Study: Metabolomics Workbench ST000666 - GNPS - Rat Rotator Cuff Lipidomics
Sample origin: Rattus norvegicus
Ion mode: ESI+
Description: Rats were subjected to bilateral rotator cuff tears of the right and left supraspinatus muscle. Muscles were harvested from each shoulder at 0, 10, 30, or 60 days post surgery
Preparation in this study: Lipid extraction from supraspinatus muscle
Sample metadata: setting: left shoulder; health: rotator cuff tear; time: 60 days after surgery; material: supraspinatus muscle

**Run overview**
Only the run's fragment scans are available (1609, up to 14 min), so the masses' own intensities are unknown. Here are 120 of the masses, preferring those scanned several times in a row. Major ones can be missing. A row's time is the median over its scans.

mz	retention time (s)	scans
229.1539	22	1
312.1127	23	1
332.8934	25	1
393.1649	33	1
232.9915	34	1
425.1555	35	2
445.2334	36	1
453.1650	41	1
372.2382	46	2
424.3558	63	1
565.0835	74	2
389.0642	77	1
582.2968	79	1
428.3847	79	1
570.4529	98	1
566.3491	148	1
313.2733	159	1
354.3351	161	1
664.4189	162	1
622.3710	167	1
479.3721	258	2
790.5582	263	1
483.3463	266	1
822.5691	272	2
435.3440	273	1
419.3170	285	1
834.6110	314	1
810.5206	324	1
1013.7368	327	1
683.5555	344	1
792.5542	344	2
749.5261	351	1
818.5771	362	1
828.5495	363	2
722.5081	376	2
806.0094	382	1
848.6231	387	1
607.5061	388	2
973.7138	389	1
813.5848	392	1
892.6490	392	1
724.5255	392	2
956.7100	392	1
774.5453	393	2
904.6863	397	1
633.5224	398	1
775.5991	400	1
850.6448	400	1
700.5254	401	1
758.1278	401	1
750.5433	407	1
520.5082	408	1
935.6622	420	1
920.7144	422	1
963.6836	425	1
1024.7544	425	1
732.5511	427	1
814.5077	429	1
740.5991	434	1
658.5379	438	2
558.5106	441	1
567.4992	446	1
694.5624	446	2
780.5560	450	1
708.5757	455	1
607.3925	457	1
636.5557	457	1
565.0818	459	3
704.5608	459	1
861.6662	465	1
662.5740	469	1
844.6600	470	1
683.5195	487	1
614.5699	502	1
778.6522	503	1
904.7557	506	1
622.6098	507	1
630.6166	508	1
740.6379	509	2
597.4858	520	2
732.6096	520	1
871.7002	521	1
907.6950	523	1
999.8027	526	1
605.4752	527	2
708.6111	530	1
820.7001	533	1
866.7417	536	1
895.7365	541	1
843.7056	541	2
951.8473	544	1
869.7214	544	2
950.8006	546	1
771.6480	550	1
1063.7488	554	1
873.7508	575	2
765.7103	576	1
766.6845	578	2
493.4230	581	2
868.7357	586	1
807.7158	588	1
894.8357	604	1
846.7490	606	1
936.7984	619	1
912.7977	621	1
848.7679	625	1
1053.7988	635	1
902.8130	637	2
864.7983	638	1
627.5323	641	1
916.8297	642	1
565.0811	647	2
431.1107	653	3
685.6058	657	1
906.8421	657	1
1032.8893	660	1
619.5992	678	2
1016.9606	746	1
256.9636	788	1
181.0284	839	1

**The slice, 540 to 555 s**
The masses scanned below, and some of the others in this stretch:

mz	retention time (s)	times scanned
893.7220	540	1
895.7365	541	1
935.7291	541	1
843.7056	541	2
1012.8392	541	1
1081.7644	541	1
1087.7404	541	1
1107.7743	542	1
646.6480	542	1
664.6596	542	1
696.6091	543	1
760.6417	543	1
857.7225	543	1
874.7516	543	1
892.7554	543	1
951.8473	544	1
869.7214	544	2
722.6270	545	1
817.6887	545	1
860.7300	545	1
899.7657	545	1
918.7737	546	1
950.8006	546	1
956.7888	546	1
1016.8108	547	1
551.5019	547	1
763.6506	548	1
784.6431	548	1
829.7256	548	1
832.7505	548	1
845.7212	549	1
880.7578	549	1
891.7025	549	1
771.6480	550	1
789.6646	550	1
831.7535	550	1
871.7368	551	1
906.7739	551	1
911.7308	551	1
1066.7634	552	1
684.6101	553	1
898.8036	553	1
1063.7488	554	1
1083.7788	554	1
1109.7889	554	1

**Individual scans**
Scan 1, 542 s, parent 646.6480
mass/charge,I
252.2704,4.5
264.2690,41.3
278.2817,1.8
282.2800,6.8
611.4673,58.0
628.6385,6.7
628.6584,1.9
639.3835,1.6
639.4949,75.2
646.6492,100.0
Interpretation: Ion formula probably C43H84NO2+.

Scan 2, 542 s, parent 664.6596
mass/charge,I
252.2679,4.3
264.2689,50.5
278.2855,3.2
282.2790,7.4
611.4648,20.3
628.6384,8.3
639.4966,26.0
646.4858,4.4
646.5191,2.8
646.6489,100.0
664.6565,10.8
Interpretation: Level 3: Cer 18:1;O2/25:0 | C43H85NO3 | [M+H]+.
Peak formulas, by exact mass:
  664.6565: C43H86NO3+ (precursor)
  646.6489: C43H84NO2+ loss of H2O
  628.6384: C43H82NO+ loss of 2 H2O
  282.2790: C18H36NO+
  264.2689: C18H34N+
  252.2679: C17H34N+

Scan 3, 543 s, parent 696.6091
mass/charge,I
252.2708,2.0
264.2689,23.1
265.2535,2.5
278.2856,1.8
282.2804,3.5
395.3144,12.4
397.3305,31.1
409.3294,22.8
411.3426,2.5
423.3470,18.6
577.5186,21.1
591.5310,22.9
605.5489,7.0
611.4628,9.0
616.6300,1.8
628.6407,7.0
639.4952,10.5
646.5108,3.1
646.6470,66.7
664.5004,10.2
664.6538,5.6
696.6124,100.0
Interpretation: Ion formula probably C42H82NO6+. Likely class: Glycerolipids.
Peak formulas, by exact mass:
  696.6124: C42H82NO6+ (precursor)
  605.5489: C39H73O4+ loss of C3H9NO2
  591.5310: C38H71O4+
  577.5186: C37H69O4+
  423.3470: C26H47O4+
  409.3294: C25H45O4+
  397.3305: C24H45O4+
  395.3144: C24H43O4+
  282.2804: C18H36NO+
  264.2689: C18H34N+

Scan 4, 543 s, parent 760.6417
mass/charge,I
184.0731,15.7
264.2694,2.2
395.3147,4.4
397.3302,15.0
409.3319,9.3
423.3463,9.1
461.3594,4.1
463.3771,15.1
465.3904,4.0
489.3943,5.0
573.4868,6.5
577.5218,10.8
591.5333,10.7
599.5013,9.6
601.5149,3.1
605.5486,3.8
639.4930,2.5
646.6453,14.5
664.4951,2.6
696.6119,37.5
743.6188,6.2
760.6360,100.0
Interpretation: Precursor ion composition C47H86NO6+; no structure assigned.
Peak formulas, by exact mass:
  743.6188: C47H83O6+ loss of NH3
  696.6119: C42H82NO6+ loss of C5H4
  646.6453: C43H84NO2+
  605.5486: C39H73O4+
  601.5149: C39H69O4+
  599.5013: C39H67O4+
  591.5333: C38H71O4+
  577.5218: C37H69O4+
  573.4868: C37H65O4+
  489.3943: C31H53O4+
  465.3904: C29H53O4+
  463.3771: C29H51O4+
  461.3594: C29H49O4+
  423.3463: C26H47O4+
  409.3319: C25H45O4+
  397.3302: C24H45O4+
  395.3147: C24H43O4+
  264.2694: C18H34N+

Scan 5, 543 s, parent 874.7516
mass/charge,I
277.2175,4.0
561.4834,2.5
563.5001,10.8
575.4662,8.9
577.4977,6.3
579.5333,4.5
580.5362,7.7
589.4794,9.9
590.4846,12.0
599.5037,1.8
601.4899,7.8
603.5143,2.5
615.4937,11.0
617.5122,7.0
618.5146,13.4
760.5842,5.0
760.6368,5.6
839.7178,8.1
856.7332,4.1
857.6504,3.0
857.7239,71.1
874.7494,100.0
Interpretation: Neutral losses: NH3 to 857.7239, H2O + NH3 to 839.7178. Formula: undetermined. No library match.

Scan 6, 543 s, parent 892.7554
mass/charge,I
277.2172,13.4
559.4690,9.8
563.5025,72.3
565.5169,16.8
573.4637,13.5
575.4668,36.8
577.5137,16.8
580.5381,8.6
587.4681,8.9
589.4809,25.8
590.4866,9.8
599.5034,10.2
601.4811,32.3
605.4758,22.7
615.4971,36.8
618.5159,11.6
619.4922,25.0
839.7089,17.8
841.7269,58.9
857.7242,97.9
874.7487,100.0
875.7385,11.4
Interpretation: Neutral losses: H2O to 874.7487, H2O + NH3 to 857.7242. Formula: undetermined. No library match.

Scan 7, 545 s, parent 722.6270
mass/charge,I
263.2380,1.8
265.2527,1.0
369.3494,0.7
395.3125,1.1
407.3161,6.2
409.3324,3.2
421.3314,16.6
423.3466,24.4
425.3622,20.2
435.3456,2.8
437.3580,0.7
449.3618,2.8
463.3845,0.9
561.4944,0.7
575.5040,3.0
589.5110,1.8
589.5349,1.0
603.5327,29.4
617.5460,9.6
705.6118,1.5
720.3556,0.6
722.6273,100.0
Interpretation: Lipid: TG 41:2 (C44H80O6, [M+NH4]+). Only the total of carbons and double bonds is known.
Peak formulas, by exact mass:
  722.6273: C44H84NO6+ (precursor)
  617.5460: C40H73O4+
  603.5327: C39H71O4+
  575.5040: C37H67O4+
  449.3618: C28H49O4+
  435.3456: C27H47O4+
  425.3622: C26H49O4+
  423.3466: C26H47O4+
  421.3314: C26H45O4+
  409.3324: C25H45O4+
  407.3161: C25H43O4+
  263.2380: C18H31O+

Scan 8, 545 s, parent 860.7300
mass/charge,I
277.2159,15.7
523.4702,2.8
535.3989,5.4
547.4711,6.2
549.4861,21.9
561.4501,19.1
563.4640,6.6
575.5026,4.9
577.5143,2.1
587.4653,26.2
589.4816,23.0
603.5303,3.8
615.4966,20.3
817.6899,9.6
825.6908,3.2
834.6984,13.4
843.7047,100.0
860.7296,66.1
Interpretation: Ion formula probably C53H98NO7+.
Peak formulas, by exact mass:
  860.7296: C53H98NO7+ (precursor)
  843.7047: C53H95O7+ loss of NH3
  817.6899: C51H93O7+ loss of C2H5N
  615.4966: C39H67O5+
  589.4816: C37H65O5+
  587.4653: C37H63O5+
  575.5026: C37H67O4+
  563.4640: C35H63O5+
  561.4501: C35H61O5+
  549.4861: C35H65O4+
  547.4711: C35H63O4+
  535.3989: C32H55O6+
  277.2159: C18H29O2+

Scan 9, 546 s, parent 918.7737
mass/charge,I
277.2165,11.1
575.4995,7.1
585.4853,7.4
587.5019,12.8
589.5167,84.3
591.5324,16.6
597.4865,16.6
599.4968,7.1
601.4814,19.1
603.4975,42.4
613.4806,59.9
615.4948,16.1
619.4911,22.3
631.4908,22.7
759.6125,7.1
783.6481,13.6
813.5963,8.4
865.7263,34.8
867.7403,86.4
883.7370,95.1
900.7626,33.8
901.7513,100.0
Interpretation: Ion formula probably C56H104NO8+.
Peak formulas, by exact mass:
  901.7513: C56H101O8+ loss of NH3
  900.7626: C56H102NO7+ loss of H2O
  883.7370: C56H99O7+ loss of H2O + NH3
  865.7263: C56H97O6+ loss of 2 H2O + NH3
  759.6125: C47H83O7+
  631.4908: C39H67O6+
  619.4911: C38H67O6+
  615.4948: C39H67O5+
  603.4975: C38H67O5+
  601.4814: C38H65O5+
  591.5324: C38H71O4+
  589.5167: C38H69O4+
  587.5019: C38H67O4+
  585.4853: C38H65O4+
  575.4995: C37H67O4+
  277.2165: C18H29O2+

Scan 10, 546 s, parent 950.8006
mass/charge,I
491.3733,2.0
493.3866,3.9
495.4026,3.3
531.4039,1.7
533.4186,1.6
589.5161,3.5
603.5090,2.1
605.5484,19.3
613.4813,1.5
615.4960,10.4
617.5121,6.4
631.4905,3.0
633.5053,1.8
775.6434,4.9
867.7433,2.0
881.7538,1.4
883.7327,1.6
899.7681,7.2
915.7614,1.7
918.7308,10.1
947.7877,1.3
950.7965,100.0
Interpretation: Ion formula probably C57H108NO9+.
Peak formulas, by exact mass:
  950.7965: C57H108NO9+ (precursor)
  915.7614: C57H103O8+ loss of H2O + NH3
  883.7327: C56H99O7+
  867.7433: C56H99O6+
  775.6434: C48H87O7+
  633.5053: C39H69O6+
  617.5121: C39H69O5+
  605.5484: C39H73O4+
  589.5161: C38H69O4+
  533.4186: C33H57O5+
  491.3733: C30H51O5+

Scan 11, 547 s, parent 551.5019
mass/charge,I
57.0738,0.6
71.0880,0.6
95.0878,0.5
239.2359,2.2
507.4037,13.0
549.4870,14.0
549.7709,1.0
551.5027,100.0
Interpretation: Ion formula probably C35H67O4+.

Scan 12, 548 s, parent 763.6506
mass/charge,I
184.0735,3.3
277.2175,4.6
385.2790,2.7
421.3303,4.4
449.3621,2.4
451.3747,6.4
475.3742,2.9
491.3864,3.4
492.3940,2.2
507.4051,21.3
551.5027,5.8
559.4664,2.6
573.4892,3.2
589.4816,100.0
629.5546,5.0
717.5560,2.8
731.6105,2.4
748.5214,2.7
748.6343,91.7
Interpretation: Ion formula probably C46H87N2O6+. Another ion of the same compound would help confirm this.
Peak formulas, by exact mass:
  589.4816: C37H65O5+
  551.5027: C35H67O4+
  507.4051: C31H55O5+
  451.3747: C23H51N2O6+
  277.2175: C18H29O2+

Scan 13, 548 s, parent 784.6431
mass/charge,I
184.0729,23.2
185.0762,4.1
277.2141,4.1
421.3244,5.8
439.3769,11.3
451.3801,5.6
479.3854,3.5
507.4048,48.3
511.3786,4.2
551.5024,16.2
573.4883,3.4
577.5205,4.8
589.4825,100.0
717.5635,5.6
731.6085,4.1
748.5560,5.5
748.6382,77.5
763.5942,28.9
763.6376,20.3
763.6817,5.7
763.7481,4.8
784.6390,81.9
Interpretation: Ion formula probably C49H86NO6+.
Peak formulas, by exact mass:
  784.6390: C49H86NO6+ (precursor)
  589.4825: C37H65O5+
  577.5205: C37H69O4+
  551.5024: C35H67O4+
  511.3786: C33H51O4+
  507.4048: C31H55O5+
  451.3801: C28H51O4+
  439.3769: C27H51O4+

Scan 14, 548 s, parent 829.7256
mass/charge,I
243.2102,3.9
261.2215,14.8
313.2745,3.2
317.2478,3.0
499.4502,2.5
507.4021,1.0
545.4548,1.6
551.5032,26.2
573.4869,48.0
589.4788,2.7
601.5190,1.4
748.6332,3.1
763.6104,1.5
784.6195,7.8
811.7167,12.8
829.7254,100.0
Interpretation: Likely formula C53H96O6 ([M+H]+, ion C53H97O6+). Likely class: Glycerolipids.
Peak formulas, by exact mass:
  829.7254: C53H97O6+ (precursor)
  811.7167: C53H95O5+ loss of H2O
  589.4788: C37H65O5+
  573.4869: C37H65O4+
  551.5032: C35H67O4+
  499.4502: C34H59O2+
  317.2478: C21H33O2+
  313.2745: C19H37O3+
  261.2215: C18H29O+
  243.2102: C18H27+

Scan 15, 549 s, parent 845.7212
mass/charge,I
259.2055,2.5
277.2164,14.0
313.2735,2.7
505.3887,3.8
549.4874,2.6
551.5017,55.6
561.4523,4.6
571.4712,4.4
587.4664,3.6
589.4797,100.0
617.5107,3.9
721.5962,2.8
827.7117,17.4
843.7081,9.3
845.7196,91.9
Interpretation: Ion formula probably C53H97O7+.
Peak formulas, by exact mass:
  845.7196: C53H97O7+ (precursor)
  827.7117: C53H95O6+ loss of H2O
  589.4797: C37H65O5+
  571.4712: C37H63O4+
  561.4523: C35H61O5+
  551.5017: C35H67O4+
  277.2164: C18H29O2+

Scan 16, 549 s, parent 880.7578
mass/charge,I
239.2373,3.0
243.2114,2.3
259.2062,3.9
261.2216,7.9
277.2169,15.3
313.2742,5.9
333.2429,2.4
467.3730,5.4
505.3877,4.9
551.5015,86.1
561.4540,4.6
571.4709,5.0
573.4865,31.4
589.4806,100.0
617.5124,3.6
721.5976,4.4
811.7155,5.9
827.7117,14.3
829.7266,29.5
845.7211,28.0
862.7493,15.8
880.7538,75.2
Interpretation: The ion is C53H102NO8+.

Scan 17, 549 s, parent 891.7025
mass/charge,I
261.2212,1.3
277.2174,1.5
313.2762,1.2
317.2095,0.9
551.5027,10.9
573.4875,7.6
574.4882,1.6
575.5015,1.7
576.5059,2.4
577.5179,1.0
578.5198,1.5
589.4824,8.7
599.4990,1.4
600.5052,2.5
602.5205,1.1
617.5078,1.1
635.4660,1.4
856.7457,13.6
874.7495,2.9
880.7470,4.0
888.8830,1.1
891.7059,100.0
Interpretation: Ion formula probably C55H96NaO7+. Another ion of the same compound would help confirm this.
Peak formulas, by exact mass:
  891.7059: C55H96NaO7+ (precursor)
  635.4660: C39H64NaO5+
  617.5078: C37H70NaO5+
  313.2762: C19H37O3+
  277.2174: C18H29O2+

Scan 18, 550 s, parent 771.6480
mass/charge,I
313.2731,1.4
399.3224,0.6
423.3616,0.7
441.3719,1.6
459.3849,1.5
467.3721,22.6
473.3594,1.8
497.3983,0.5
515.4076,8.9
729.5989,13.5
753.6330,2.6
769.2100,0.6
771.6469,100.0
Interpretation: Ion formula probably C49H87O6+.
Peak formulas, by exact mass:
  771.6469: C49H87O6+ (precursor)
  729.5989: C46H81O6+ loss of C3H6
  515.4076: C33H55O4+
  473.3594: C30H49O4+
  467.3721: C28H51O5+
  459.3849: C30H51O3+
  441.3719: C30H49O2+
  313.2731: C19H37O3+

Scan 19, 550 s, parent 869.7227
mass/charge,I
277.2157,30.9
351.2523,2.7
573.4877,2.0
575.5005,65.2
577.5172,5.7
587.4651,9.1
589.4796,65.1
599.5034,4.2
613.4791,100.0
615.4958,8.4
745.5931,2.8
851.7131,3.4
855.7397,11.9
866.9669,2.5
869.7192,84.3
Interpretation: Ion formula probably C55H97O7+.
Peak formulas, by exact mass:
  869.7192: C55H97O7+ (precursor)
  615.4958: C39H67O5+
  613.4791: C39H65O5+
  599.5034: C39H67O4+
  589.4796: C37H65O5+
  587.4651: C37H63O5+
  577.5172: C37H69O4+
  575.5005: C37H67O4+
  277.2157: C18H29O2+

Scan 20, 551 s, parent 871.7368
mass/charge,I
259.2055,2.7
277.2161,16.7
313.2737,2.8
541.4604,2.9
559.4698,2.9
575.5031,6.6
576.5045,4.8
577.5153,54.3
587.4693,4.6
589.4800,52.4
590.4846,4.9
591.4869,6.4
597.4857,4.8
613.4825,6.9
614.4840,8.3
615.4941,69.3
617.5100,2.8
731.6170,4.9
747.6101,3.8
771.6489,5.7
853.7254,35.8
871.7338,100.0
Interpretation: Ion formula probably C55H99O7+.
Peak formulas, by exact mass:
  871.7338: C55H99O7+ (precursor)
  853.7254: C55H97O6+ loss of H2O
  771.6489: C49H87O6+
  747.6101: C46H83O7+
  731.6170: C46H83O6+
  617.5100: C39H69O5+
  615.4941: C39H67O5+
  613.4825: C39H65O5+
  597.4857: C39H65O4+
  589.4800: C37H65O5+
  587.4693: C37H63O5+
  577.5153: C37H69O4+
  575.5031: C37H67O4+
  559.4698: C36H63O4+
  541.4604: C36H61O3+
  277.2161: C18H29O2+

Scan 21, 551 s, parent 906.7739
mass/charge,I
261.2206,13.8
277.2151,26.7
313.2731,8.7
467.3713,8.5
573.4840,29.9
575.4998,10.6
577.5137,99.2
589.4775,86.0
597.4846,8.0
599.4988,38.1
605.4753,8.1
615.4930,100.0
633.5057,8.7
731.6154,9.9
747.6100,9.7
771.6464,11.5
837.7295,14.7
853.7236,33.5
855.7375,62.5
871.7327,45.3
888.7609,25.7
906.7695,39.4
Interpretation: The ion is C55H104NO8+.

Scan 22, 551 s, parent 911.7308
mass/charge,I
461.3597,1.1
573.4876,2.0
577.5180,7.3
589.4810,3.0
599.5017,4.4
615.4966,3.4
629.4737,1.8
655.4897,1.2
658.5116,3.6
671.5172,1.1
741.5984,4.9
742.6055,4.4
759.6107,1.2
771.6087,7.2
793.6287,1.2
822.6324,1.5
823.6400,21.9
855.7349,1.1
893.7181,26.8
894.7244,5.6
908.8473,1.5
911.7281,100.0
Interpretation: Ion formula probably C55H100NaO8+.
Peak formulas, by exact mass:
  911.7281: C55H100NaO8+ (precursor)
  893.7181: C55H98NaO7+ loss of H2O
  855.7349: C53H100NaO6+ loss of C2O2
  823.6400: C50H88NaO7+ loss of C5H12O
  793.6287: C49H86NaO6+
  671.5172: C40H72NaO6+
  655.4897: C39H68NaO6+

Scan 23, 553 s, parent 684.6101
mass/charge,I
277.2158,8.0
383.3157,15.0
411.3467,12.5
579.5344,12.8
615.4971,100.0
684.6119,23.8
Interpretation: Ion formula probably C41H82NO6+. Much of the strong signal is not assigned to this ion.

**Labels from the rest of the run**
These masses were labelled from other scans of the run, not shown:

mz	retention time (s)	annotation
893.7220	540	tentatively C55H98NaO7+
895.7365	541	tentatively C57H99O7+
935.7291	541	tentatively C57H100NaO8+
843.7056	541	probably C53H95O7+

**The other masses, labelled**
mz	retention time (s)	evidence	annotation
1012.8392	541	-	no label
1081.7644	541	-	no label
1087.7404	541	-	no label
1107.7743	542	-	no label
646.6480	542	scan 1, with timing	probably [M+H-H2O]+ of the molecule that gives 664.6596 (Cer 18:1;O2/25:0)
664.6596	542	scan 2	Cer 18:1;O2/25:0, C43H85NO3 [M+H]+
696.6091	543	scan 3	tentatively C42H82NO6+
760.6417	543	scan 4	C47H86NO6+
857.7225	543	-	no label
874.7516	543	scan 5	no label
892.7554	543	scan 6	no label
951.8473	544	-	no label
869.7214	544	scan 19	tentatively C55H97O7+
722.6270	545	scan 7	TG 41:2, C44H80O6 [M+NH4]+
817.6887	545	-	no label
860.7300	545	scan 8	tentatively C53H98NO7+
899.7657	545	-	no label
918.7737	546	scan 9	tentatively C56H104NO8+
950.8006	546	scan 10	tentatively C57H108NO9+
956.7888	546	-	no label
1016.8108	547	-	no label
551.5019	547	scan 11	tentatively C35H67O4+
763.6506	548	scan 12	tentatively C46H87N2O6+
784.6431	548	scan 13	tentatively C49H86NO6+
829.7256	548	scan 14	probably C53H96O6 [M+H]+
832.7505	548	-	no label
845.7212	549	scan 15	tentatively C53H97O7+
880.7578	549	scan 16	probably C53H102NO8+
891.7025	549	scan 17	tentatively C55H96NaO7+
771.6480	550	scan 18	tentatively C49H87O6+
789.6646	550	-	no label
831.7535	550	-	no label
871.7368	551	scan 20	tentatively C55H99O7+
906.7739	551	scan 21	probably C55H104NO8+
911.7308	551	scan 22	tentatively C55H100NaO8+
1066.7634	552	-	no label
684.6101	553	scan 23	tentatively C41H82NO6+ (the spectrum may be mixed)
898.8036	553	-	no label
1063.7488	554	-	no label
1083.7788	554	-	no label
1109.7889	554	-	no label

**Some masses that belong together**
- At 542 s, 2 masses probably come from one molecule, Cer 18:1;O2/25:0 (C43H85NO3): 664.6596 [M+H]+ and 646.6480 [M+H-H2O]+.